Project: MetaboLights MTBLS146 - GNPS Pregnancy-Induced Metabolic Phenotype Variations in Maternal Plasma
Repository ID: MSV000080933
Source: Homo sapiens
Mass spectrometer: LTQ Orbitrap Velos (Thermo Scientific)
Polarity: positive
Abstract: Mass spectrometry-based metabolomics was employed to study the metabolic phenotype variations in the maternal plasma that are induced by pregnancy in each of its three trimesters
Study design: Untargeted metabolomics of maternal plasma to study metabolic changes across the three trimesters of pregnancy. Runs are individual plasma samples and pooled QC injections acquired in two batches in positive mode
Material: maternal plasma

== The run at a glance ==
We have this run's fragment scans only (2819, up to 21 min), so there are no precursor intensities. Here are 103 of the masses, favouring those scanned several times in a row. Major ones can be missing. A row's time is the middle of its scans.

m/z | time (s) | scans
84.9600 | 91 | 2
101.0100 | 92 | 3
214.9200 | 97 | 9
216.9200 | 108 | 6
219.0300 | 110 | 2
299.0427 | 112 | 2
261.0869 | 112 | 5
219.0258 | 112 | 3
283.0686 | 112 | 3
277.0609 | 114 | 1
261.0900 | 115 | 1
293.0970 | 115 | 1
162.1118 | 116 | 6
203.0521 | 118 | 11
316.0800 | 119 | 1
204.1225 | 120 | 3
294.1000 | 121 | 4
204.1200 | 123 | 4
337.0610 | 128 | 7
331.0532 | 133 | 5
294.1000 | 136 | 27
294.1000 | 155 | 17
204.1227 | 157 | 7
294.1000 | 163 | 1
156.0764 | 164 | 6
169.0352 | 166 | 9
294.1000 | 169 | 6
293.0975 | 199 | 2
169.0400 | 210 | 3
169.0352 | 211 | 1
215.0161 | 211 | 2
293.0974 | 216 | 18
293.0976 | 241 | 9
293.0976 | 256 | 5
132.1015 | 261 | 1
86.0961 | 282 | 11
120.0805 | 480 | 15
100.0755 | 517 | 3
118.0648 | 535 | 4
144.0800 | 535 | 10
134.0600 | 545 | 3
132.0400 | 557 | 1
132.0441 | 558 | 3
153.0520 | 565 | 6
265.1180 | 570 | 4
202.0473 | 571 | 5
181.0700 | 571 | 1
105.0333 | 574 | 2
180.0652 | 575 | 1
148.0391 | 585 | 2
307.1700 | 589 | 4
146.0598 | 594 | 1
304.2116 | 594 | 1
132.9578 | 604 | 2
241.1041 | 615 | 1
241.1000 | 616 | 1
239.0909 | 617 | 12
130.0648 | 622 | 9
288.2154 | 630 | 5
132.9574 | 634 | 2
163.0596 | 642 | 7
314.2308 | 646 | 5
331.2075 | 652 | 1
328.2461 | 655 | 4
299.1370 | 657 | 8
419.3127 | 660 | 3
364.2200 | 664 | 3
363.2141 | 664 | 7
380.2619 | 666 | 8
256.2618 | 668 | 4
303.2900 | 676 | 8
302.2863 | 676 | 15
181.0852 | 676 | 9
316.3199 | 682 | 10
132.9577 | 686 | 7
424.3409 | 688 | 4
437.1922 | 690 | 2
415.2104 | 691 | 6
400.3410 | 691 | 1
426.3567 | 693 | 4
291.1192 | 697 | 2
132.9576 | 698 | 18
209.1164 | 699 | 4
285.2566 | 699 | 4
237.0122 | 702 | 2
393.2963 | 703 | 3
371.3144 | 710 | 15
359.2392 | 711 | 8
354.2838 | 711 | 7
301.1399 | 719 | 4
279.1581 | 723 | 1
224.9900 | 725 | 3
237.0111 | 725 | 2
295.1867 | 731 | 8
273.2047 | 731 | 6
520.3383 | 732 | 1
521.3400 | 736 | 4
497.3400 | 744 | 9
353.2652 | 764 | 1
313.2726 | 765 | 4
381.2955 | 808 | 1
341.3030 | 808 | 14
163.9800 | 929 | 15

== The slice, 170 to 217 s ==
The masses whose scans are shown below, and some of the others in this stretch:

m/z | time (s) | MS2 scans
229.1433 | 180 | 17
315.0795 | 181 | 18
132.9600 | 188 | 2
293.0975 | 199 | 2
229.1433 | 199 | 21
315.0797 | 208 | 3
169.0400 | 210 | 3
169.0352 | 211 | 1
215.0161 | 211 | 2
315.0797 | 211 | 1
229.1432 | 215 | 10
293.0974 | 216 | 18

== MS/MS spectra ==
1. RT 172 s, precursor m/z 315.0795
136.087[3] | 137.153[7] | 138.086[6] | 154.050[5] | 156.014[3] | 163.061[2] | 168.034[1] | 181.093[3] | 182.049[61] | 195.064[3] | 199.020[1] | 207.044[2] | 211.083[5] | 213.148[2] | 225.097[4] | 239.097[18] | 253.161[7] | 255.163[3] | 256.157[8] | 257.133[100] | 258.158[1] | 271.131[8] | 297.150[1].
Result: The ion is C10H16N2NaO8+. A better scan would help confirm this. Some main peaks are unassigned, so the spectrum may be mixed.

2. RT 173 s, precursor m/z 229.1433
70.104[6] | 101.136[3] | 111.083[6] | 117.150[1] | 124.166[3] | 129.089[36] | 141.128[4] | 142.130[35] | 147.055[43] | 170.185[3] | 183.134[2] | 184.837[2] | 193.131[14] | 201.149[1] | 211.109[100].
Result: The ion is C12H21O4+. A better scan would help confirm this. Some main peaks are unassigned, so the spectrum may be mixed.

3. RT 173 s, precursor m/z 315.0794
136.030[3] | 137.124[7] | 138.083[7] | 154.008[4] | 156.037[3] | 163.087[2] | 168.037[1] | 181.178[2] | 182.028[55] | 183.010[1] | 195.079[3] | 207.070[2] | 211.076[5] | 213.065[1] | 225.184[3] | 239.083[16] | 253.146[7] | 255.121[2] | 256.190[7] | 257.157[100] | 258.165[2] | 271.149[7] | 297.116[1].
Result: Tentative composition C10H16N2NaO8+. A better scan would help confirm this. Some main peaks are unassigned, so the spectrum may be mixed.

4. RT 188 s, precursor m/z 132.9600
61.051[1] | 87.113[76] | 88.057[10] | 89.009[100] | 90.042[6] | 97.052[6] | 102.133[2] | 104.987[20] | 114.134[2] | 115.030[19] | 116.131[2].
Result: Likely inorganic or metal-containing ion. A better scan would help confirm this. (p = 0.78)

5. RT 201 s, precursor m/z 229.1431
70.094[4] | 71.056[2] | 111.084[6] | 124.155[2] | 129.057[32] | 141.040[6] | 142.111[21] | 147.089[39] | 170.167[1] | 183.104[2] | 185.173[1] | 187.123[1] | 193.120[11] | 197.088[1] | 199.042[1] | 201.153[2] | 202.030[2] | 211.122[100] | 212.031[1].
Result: Tentative composition C12H21O4+. A better scan would help confirm this. Some main peaks are unassigned, so the spectrum may be mixed.

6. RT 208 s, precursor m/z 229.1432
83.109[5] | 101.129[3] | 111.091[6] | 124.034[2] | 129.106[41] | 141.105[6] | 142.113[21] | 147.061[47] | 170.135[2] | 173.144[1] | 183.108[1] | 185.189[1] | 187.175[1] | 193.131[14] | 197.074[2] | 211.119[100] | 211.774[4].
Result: Tentative composition C12H21O4+. A better scan would help confirm this. Some main peaks are unassigned, so the spectrum may be mixed.

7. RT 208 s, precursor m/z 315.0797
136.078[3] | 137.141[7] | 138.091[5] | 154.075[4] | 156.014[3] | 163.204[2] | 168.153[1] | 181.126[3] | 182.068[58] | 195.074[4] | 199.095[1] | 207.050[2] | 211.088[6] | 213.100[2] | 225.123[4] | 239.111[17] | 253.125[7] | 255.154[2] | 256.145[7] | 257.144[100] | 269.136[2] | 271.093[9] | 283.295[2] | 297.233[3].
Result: Tentative composition C10H16N2NaO8+. A better scan would help confirm this. Some main peaks are unassigned, so the spectrum may be mixed.

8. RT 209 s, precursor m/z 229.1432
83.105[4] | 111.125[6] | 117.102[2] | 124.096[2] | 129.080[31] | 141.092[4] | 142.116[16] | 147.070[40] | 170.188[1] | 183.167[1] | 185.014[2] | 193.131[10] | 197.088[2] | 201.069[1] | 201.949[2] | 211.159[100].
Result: The ion is C12H21O4+. A better scan would help confirm this. Some main peaks are unassigned, so the spectrum may be mixed.

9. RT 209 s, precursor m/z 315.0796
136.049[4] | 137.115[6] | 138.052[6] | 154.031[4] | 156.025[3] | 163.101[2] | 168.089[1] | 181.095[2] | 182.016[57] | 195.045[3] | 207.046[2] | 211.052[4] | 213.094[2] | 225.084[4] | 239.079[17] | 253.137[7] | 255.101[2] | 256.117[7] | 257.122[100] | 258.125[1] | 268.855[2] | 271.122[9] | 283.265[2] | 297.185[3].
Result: Tentative composition C10H16N2NaO8+. A better scan would help confirm this. Some main peaks are unassigned, so the spectrum may be mixed.

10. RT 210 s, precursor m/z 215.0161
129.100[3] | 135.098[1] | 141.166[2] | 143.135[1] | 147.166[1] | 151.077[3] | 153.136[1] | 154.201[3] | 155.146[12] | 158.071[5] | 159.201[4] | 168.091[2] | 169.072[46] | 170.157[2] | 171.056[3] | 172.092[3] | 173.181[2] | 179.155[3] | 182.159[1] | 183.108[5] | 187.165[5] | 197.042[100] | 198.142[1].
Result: Tentative composition C6H8NaO7+. A better scan would help confirm this. Some main peaks are unassigned, so the spectrum may be mixed.

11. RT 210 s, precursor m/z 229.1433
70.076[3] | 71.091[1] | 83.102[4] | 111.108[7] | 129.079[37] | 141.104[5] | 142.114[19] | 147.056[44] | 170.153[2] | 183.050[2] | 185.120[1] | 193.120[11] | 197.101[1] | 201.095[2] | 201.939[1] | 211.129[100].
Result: Tentative composition C12H21O4+. A better scan would help confirm this.

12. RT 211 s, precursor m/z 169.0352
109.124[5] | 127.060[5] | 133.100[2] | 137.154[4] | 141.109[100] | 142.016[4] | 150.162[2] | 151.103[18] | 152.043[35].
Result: The ion is C5H5N4O3+. A better scan would help confirm this. Some main peaks are unassigned, so the spectrum may be mixed.

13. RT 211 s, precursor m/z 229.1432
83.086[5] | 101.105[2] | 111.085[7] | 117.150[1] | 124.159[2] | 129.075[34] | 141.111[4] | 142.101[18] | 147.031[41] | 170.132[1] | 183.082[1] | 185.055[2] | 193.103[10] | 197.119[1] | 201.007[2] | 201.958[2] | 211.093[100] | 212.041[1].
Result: The ion is C12H21O4+. A better scan would help confirm this. Some main peaks are unassigned, so the spectrum may be mixed.

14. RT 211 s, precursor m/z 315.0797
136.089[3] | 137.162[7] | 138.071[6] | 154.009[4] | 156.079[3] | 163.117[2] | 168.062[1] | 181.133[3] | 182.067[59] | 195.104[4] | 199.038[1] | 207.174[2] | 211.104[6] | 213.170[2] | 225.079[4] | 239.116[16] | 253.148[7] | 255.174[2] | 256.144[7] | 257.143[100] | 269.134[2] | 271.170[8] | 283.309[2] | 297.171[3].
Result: Tentative composition C10H16N2NaO8+. A better scan would help confirm this. Some main peaks are unassigned, so the spectrum may be mixed.

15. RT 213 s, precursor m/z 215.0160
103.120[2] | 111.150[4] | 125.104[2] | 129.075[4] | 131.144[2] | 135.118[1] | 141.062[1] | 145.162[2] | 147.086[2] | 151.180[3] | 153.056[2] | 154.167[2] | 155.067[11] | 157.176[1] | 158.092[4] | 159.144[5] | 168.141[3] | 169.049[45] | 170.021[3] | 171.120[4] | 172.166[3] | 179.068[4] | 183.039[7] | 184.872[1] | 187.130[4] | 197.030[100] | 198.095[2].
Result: Tentative composition C6H8NaO7+. A better scan would help confirm this. Some main peaks are unassigned, so the spectrum may be mixed.

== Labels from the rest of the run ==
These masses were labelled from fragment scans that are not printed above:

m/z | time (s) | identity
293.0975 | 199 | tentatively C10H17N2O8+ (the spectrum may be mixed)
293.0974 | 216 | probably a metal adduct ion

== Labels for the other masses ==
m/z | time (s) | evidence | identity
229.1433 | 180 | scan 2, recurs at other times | probably C12H21O4+ (the spectrum may be mixed) (perhaps background, or a peak's tail)
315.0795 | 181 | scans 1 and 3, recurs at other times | probably C10H16N2NaO8+ (the spectrum may be mixed) (perhaps background, or a peak's tail)
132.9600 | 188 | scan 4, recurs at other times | probably an inorganic or metal-containing ion (perhaps background, or a peak's tail)
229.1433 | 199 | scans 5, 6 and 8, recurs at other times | tentatively C12H21O4+ (the spectrum may be mixed) (perhaps background, or a peak's tail)
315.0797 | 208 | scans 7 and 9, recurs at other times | tentatively C10H16N2NaO8+ (the spectrum may be mixed) (perhaps background, or a peak's tail)
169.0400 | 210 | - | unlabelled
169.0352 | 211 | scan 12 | probably C5H5N4O3+ (the spectrum may be mixed)
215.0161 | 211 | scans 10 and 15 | tentatively C6H8NaO7+ (the spectrum may be mixed)
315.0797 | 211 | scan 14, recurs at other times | tentatively C10H16N2NaO8+ (the spectrum may be mixed) (perhaps background, or a peak's tail)
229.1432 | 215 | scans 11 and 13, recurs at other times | tentatively C12H21O4+ (perhaps background, or a peak's tail)